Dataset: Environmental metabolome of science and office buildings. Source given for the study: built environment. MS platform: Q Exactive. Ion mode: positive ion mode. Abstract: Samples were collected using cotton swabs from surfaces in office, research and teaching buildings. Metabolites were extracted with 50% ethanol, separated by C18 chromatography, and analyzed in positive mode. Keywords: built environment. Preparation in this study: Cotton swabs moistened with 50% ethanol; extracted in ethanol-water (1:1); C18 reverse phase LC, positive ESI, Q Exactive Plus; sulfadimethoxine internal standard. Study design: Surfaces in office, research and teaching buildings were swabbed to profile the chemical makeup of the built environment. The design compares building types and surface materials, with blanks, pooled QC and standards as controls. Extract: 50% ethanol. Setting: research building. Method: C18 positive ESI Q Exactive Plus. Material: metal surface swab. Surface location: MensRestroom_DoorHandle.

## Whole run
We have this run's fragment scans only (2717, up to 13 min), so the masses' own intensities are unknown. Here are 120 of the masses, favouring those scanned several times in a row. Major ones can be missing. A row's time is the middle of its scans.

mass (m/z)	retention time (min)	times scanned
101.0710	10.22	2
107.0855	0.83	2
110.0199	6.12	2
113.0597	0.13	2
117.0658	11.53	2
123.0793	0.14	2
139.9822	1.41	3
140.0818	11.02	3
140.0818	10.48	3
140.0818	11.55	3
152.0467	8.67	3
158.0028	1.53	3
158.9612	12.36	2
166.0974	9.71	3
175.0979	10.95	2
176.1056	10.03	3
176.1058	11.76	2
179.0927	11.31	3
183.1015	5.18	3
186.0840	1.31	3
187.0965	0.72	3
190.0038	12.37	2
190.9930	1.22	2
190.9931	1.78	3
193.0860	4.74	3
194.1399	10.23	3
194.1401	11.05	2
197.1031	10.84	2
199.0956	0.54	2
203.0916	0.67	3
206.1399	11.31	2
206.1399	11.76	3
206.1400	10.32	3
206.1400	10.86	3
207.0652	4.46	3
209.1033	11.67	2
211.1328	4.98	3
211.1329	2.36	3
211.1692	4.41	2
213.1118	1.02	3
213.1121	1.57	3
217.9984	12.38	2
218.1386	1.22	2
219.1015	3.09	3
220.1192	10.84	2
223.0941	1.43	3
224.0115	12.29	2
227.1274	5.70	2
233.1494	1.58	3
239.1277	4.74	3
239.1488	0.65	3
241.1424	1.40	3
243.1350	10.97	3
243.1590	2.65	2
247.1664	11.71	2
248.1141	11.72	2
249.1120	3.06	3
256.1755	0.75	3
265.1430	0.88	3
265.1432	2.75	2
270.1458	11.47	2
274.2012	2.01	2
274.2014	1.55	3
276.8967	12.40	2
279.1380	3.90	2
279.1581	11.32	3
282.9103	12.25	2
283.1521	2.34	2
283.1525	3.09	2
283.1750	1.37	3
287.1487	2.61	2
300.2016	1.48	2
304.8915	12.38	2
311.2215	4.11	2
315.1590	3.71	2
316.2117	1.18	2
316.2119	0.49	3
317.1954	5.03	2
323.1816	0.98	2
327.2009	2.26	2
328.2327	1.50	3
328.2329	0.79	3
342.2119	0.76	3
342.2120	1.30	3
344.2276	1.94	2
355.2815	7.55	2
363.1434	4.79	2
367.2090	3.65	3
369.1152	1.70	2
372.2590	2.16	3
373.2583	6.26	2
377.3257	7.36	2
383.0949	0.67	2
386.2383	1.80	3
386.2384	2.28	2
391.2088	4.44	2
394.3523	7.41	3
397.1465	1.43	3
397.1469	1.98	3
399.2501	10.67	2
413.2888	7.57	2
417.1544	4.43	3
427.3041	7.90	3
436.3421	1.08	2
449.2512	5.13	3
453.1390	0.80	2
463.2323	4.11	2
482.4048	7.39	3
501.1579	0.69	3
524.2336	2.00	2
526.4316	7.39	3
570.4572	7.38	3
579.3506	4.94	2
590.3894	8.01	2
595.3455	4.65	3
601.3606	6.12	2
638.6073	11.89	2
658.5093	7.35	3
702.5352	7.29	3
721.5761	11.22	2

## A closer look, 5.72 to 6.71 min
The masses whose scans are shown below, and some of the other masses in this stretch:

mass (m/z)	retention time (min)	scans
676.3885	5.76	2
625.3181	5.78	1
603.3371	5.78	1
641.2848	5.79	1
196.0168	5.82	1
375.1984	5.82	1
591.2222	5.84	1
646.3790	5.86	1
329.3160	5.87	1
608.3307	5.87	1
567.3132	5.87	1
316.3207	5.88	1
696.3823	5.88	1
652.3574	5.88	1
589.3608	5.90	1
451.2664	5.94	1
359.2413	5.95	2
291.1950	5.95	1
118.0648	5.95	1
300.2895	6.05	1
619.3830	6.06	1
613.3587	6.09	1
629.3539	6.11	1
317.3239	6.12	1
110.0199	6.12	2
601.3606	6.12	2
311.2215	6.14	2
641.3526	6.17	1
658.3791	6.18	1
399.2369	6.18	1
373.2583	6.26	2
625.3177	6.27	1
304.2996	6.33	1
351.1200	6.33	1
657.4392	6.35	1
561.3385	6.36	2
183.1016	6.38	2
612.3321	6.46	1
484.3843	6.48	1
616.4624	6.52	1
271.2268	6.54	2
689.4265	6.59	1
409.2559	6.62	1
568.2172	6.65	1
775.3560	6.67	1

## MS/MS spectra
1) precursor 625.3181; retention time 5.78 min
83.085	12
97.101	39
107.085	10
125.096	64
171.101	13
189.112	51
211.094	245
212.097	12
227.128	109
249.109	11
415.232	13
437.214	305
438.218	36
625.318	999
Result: Ion formula probably C30H50NaO12+.
Annotated peaks: 83.085 C6H11+; 97.101 C7H13+; 125.096 C8H13O+; 171.101 C9H15O3+; 189.112 C9H17O4+; 211.094 C9H16NaO4+; 227.128 C12H19O4+; 415.232 C21H35O8+; 437.214 C21H34NaO8+; 625.318 precursor

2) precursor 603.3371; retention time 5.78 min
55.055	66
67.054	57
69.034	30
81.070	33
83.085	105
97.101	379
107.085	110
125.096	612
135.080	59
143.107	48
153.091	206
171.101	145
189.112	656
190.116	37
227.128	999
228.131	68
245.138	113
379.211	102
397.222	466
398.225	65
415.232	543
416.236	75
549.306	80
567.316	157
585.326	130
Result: Ion formula probably C30H51O12+.
Annotated peaks: 55.055 C4H7+; 67.054 C5H7+; 83.085 C6H11+; 97.101 C7H13+; 107.085 C8H11+; 125.096 C8H13O+; 135.080 C9H11O+; 143.107 C8H15O2+; 153.091 C9H13O2+; 171.101 C9H15O3+; 189.112 C9H17O4+; 227.128 C12H19O4+; 245.138 C12H21O5+; 379.211 C21H31O6+; 397.222 C21H33O7+; 415.232 C21H35O8+; 549.306 C30H45O9+ (loss of 3 H2O); 567.316 C30H47O10+ (loss of 2 H2O); 585.326 C30H49O11+ (loss of H2O)

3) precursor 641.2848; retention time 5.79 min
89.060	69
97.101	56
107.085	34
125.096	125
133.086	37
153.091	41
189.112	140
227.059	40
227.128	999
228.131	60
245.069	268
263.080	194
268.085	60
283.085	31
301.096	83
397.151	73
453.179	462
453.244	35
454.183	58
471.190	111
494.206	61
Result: By mass alone: 125.096 C8H13O+, 97.101 C7H13+, 89.060 C4H9O2+. Formula: undetermined. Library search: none.

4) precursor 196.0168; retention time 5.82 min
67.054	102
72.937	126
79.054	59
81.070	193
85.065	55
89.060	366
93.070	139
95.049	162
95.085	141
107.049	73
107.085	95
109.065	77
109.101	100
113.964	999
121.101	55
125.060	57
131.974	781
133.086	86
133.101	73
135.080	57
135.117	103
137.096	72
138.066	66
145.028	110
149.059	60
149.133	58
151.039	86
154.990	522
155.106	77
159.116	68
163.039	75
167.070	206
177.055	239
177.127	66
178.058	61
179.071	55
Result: Probably not a sample metabolite as such: iron adduct ion, FeC6H10N3O+. (p = 0.60)

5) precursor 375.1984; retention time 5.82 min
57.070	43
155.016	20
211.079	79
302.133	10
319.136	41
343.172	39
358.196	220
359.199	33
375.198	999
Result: Ion C22H31O3S+, likely [M+H]+ of C22H30O3S; structure open. (p = 0.76).
Structure candidates for C22H30O3S [M+H]+, most likely first: Cc1cc(O)c(C(C)(C)C)cc1S(=O)c1cc(C(C)(C)C)c(O)cc1C, p=0.36; Cc1cc(S(=O)c2cc(C)c(O)c(C(C)(C)C)c2)cc(C(C)(C)C)c1O, p=0.18; not listed, p=0.46
Annotated peaks: 57.070 C4H9+; 155.016 C7H7O2S+; 211.079 C11H15O2S+; 319.136 C18H23O3S+ (loss of C4H8); 343.172 C21H27O2S+ (loss of CH4O); 358.196 C22H30O2S+•; 375.198 precursor

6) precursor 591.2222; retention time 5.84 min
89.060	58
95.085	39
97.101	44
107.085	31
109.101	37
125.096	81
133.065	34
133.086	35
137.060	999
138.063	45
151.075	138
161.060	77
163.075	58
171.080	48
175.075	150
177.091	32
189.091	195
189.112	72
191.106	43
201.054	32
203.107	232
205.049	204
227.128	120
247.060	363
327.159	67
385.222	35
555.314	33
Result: Tentative formulas, best first: C33H35O10+ 0.81. The first would be C33H34O10 as [M+H]+. If C33H35O10+: assigned product ions: 327.159 C20H23O4+, 247.060 C13H11O5+, 227.128 C12H19O4+, 205.049 C11H9O4+, 203.107 C13H15O2+, 191.106 C12H15O2+, 189.112 C9H17O4+, 189.091 C12H13O2+, 175.075 C11H11O2+, 171.080 C12H11O+, 163.075 C10H11O2+, 161.060 C10H9O2+, 151.075 C9H11O2+, 137.060 C8H9O2+, 125.096 C8H13O+, 97.101 C7H13+, 89.060 C4H9O2+. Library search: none.

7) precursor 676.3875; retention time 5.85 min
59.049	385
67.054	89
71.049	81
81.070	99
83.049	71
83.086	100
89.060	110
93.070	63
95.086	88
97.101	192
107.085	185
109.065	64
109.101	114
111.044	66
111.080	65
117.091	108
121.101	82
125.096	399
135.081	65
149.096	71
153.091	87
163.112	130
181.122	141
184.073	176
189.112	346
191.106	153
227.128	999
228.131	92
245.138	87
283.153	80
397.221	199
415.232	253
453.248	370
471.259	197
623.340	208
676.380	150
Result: By mass alone: 163.112 C11H15O+, 153.091 C9H13O2+, 149.096 C10H13O+, 135.081 C9H11O+, 125.096 C8H13O+, 121.101 C9H13+, 117.091 C6H13O2+, 111.080 C7H11O+, 111.044 C6H7O2+, 109.101 C8H13+, 109.065 C7H9O+, 107.085 C8H11+, 97.101 C7H13+, 95.086 C7H11+, 93.070 C7H9+, 89.060 C4H9O2+, 83.086 C6H11+, 83.049 C5H7O+, 81.070 C6H9+, 71.049 C4H7O+, 67.054 C5H7+, 59.049 C3H7O+. Formula: undetermined. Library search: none.

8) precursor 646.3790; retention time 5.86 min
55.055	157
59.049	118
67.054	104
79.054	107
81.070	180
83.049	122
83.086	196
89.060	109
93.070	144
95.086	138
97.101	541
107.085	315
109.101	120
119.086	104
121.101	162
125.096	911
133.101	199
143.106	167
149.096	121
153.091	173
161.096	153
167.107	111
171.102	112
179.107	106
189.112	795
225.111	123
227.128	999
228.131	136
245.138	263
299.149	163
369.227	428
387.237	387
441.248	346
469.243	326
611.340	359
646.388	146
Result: Tentative formulas, best first: C32H56NO12+ 0.78. The first would be C32H52O12 as [M+NH4]+. If C32H56NO12+: assigned product ions: 469.243 C24H37O9+, 441.248 C23H37O8+, 387.237 C20H35O7+, 369.227 C20H33O6+, 299.149 C15H23O6+, 245.138 C12H21O5+, 227.128 C12H19O4+, 225.111 C12H17O4+, 189.112 C9H17O4+, 179.107 C11H15O2+, 171.102 C9H15O3+, 167.107 C10H15O2+, 161.096 C11H13O+, 153.091 C9H13O2+, 149.096 C10H13O+, 143.106 C8H15O2+, 133.101 C10H13+, 125.096 C8H13O+, 121.101 C9H13+, 119.086 C9H11+, 109.101 C8H13+, 107.085 C8H11+, 97.101 C7H13+, 95.086 C7H11+, 93.070 C7H9+, 89.060 C4H9O2+, 83.086 C6H11+, 83.049 C5H7O+, 81.070 C6H9+, 79.054 C6H7+, 67.054 C5H7+, 59.049 C3H7O+, 55.055 C4H7+. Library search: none.

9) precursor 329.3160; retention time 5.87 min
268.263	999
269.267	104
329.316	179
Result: [M+H]+ of C19H40N2O2; probably N,N-dimethyl-3-(tetradecanoylamino)propan-1-amine oxide, CCCCCCCCCCCCCC(=O)NCCC[N+](C)(C)[O-] or a near isomer. (p = 0.72).
Annotated peaks: 268.263 C17H34NO+ (loss of C2H7NO); 329.316 precursor

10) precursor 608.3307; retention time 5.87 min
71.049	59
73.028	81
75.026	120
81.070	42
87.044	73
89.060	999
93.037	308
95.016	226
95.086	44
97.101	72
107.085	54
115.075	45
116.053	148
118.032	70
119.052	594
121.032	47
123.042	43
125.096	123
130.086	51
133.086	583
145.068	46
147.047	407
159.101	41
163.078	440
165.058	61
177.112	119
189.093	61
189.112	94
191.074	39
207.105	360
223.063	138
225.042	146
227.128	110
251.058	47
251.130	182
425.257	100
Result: By mass alone: 133.086 C6H13O3+, 130.086 C6H12NO2+, 125.096 C8H13O+, 107.085 C8H11+, 97.101 C7H13+, 89.060 C4H9O2+, 87.044 C4H7O2+, 73.028 C3H5O2+, 71.049 C4H7O+. Formula: undetermined. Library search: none.

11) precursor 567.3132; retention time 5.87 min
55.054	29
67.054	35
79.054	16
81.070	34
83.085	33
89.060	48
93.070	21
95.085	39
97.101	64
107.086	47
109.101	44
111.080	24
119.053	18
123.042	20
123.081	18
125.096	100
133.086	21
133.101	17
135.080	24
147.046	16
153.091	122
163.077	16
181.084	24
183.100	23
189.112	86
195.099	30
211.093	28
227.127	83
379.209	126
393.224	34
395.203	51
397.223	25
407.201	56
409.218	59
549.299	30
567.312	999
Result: Ion C28H48NaO10+, likely [M+Na]+ of C28H48O10; structure open. This ion alone may not settle the call. (p = 0.73).
Annotated peaks: 55.054 C4H7+; 67.054 C5H7+; 79.054 C6H7+; 81.070 C6H9+; 83.085 C6H11+; 89.060 C4H9O2+; 93.070 C7H9+; 95.085 C7H11+; 97.101 C7H13+; 107.086 C8H11+; 109.101 C8H13+; 111.080 C7H11O+; 123.042 C5H8NaO2+; 123.081 C8H11O+; 125.096 C8H13O+; 133.086 C6H13O3+; 133.101 C10H13+; 135.080 C9H11O+; 153.091 C9H13O2+; 181.084 C8H14NaO3+; 183.100 C8H16NaO3+; 189.112 C9H17O4+; 195.099 C9H16NaO3+; 211.093 C9H16NaO4+; 227.127 C12H19O4+; 379.209 C19H32NaO6+; 393.224 C20H34NaO6+; 409.218 C20H34NaO7+; 567.312 precursor

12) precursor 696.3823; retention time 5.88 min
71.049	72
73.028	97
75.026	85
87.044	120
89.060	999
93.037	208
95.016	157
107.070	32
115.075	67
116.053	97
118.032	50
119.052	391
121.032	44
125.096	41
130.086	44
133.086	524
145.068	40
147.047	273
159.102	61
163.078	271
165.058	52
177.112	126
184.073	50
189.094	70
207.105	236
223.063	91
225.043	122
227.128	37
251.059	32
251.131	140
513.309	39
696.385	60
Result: By mass alone: 159.102 C8H15O3+, 133.086 C6H13O3+, 115.075 C6H11O2+, 89.060 C4H9O2+, 87.044 C4H7O2+, 73.028 C3H5O2+, 71.049 C4H7O+. Formula: undetermined. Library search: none.

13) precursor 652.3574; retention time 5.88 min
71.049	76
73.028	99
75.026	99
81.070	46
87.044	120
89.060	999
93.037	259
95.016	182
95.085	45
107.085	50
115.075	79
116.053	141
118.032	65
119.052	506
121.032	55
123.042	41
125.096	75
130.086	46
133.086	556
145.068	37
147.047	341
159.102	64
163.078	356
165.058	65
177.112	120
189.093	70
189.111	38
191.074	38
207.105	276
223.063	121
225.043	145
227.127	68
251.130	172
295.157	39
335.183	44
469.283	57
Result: By mass alone: 159.102 C8H15O3+, 133.086 C6H13O3+, 125.096 C8H13O+, 115.075 C6H11O2+, 107.085 C8H11+, 89.060 C4H9O2+, 87.044 C4H7O2+, 73.028 C3H5O2+, 71.049 C4H7O+. Formula: undetermined. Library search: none.

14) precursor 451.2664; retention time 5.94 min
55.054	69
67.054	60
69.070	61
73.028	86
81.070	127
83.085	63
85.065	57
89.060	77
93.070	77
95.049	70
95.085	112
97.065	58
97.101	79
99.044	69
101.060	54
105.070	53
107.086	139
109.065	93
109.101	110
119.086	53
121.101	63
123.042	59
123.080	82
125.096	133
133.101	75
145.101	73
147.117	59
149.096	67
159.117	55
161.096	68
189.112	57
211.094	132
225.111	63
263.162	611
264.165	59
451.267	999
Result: Ion formula C23H40NaO7+; adduct and structure open. This ion alone may not settle the call. (p = 0.93).
Annotated peaks: 55.054 C4H7+; 67.054 C5H7+; 69.070 C5H9+; 73.028 C3H5O2+; 81.070 C6H9+; 83.085 C6H11+; 85.065 C5H9O+; 89.060 C4H9O2+; 93.070 C7H9+; 95.049 C6H7O+; 95.085 C7H11+; 97.065 C6H9O+; 97.101 C7H13+; 99.044 C5H7O2+; 101.060 C5H9O2+; 105.070 C8H9+; 107.086 C8H11+; 109.065 C7H9O+; 109.101 C8H13+; 119.086 C9H11+; 121.101 C9H13+; 123.042 C5H8NaO2+; 123.080 C8H11O+; 125.096 C8H13O+; 133.101 C10H13+; 145.101 C11H13+; 147.117 C11H15+; 149.096 C10H13O+; 159.117 C12H15+; 161.096 C11H13O+; 189.112 C9H17O4+; 211.094 C9H16NaO4+; 225.111 C12H17O4+; 263.162 C14H24NaO3+; 451.267 precursor

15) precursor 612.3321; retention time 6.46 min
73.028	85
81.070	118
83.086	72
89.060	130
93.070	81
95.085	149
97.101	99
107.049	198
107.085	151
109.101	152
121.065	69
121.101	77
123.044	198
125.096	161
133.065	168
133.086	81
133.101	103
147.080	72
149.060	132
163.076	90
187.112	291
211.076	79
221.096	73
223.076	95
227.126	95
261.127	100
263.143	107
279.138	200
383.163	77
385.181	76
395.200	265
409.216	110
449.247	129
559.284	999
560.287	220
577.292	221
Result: Ion C38H46NO6+, likely [M+NH4]+ of C38H42O6; structure open. (p = 0.93).
Annotated peaks: 73.028 C3H5O2+; 81.070 C6H9+; 83.086 C6H11+; 93.070 C7H9+; 95.085 C7H11+; 97.101 C7H13+; 107.049 C7H7O+; 107.085 C8H11+; 109.101 C8H13+; 121.065 C8H9O+; 121.101 C9H13+; 123.044 C7H7O2+; 125.096 C8H13O+; 133.065 C9H9O+; 133.101 C10H13+; 147.080 C10H11O+; 149.060 C9H9O2+; 163.076 C10H11O2+; 187.112 C13H15O+; 211.076 C14H11O2+; 221.096 C16H13O+; 223.076 C15H11O2+; 261.127 C19H17O+; 263.143 C19H19O+; 279.138 C19H19O2+; 395.200 C28H27O2+; 409.216 C29H29O2+; 449.247 C32H33O2+; 559.284 C38H39O4+ (loss of 2 H2O + NH3)

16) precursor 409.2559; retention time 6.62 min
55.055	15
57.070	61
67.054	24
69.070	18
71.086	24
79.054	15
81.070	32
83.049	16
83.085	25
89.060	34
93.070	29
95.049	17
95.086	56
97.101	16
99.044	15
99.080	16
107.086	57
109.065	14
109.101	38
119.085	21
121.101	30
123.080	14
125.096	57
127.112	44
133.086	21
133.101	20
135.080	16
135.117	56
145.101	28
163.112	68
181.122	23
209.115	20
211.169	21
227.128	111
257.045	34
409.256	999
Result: Ion C21H38NaO6+, likely [M+Na]+ of C21H38O6; structure open. (p = 0.92). Likely class: Fatty Acyls. This ion alone may not settle the call.
Annotated peaks: 55.055 C4H7+; 57.070 C4H9+; 67.054 C5H7+; 69.070 C5H9+; 71.086 C5H11+; 79.054 C6H7+; 81.070 C6H9+; 83.049 C5H7O+; 83.085 C6H11+; 93.070 C7H9+; 95.049 C6H7O+; 95.086 C7H11+; 97.101 C7H13+; 99.044 C5H7O2+; 99.080 C6H11O+; 107.086 C8H11+; 109.065 C7H9O+; 109.101 C8H13+; 119.085 C9H11+; 121.101 C9H13+; 123.080 C8H11O+; 125.096 C8H13O+; 127.112 C8H15O+; 133.101 C10H13+; 135.080 C9H11O+; 135.117 C10H15+; 145.101 C11H13+; 163.112 C11H15O+; 181.122 C11H17O2+; 209.115 C10H18NaO3+; 211.169 C13H23O2+; 227.128 C12H19O4+; 409.256 precursor

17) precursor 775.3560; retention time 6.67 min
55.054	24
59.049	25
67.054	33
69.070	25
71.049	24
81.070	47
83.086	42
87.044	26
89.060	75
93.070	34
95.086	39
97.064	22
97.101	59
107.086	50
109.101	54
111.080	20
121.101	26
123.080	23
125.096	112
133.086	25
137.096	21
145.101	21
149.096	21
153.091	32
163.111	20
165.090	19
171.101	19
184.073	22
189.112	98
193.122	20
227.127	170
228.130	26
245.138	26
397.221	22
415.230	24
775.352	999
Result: By mass alone: 171.101 C9H15O3+, 149.096 C10H13O+, 137.096 C9H13O+, 133.086 C6H13O3+, 125.096 C8H13O+, 123.080 C8H11O+, 121.101 C9H13+, 111.080 C7H11O+, 109.101 C8H13+, 107.086 C8H11+, 97.101 C7H13+, 97.064 C6H9O+, 95.086 C7H11+, 93.070 C7H9+, 89.060 C4H9O2+, 87.044 C4H7O2+, 83.086 C6H11+, 81.070 C6H9+, 71.049 C4H7O+, 69.070 C5H9+, 67.054 C5H7+, 59.049 C3H7O+, 55.054 C4H7+. Formula: undetermined. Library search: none.

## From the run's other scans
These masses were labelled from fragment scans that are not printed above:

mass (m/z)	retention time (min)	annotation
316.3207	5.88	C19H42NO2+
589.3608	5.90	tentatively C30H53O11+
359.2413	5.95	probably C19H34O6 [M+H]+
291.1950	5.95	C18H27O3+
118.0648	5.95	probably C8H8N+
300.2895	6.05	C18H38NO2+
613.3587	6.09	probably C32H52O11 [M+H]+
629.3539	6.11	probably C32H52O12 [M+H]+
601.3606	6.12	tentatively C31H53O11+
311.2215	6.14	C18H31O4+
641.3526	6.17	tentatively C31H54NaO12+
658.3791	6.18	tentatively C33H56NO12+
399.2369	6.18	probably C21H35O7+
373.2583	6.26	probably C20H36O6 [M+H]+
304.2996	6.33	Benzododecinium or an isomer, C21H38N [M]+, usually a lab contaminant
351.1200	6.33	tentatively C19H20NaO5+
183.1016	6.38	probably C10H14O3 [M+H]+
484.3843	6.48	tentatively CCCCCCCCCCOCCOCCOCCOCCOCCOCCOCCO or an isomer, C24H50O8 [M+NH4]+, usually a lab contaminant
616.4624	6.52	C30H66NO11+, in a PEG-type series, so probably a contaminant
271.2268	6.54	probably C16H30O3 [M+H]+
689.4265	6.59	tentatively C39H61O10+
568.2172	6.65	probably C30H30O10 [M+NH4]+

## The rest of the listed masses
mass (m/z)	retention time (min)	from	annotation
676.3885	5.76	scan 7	unknown
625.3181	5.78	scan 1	tentatively C30H50NaO12+
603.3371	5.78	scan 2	tentatively C30H51O12+
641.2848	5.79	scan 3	unknown
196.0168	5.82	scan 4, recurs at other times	probably an iron adduct ion (perhaps background, or a peak's tail)
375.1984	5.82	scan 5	probably C22H30O3S [M+H]+
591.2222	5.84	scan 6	unknown
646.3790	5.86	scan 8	unknown
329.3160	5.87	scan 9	likely N,N-dimethyl-3-(tetradecanoylamino)propan-1-amine oxide or an isomer, C19H40N2O2 [M+H]+, usually a lab contaminant
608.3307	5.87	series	probably an ethoxylated polymer, one of a series 44.026 Da apart in neutral mass
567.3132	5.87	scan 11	probably C28H48O10 [M+Na]+
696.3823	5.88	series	probably an ethoxylated polymer, one of a series 44.026 Da apart in neutral mass
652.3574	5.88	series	probably an ethoxylated polymer, one of a series 44.026 Da apart in neutral mass
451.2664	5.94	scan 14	probably C23H40NaO7+
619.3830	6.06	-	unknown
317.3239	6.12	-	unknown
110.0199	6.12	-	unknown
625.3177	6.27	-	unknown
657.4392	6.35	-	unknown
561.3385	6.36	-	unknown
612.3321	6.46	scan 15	probably C38H42O6 [M+NH4]+
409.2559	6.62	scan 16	probably C21H38O6 [M+Na]+
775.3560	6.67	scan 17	unknown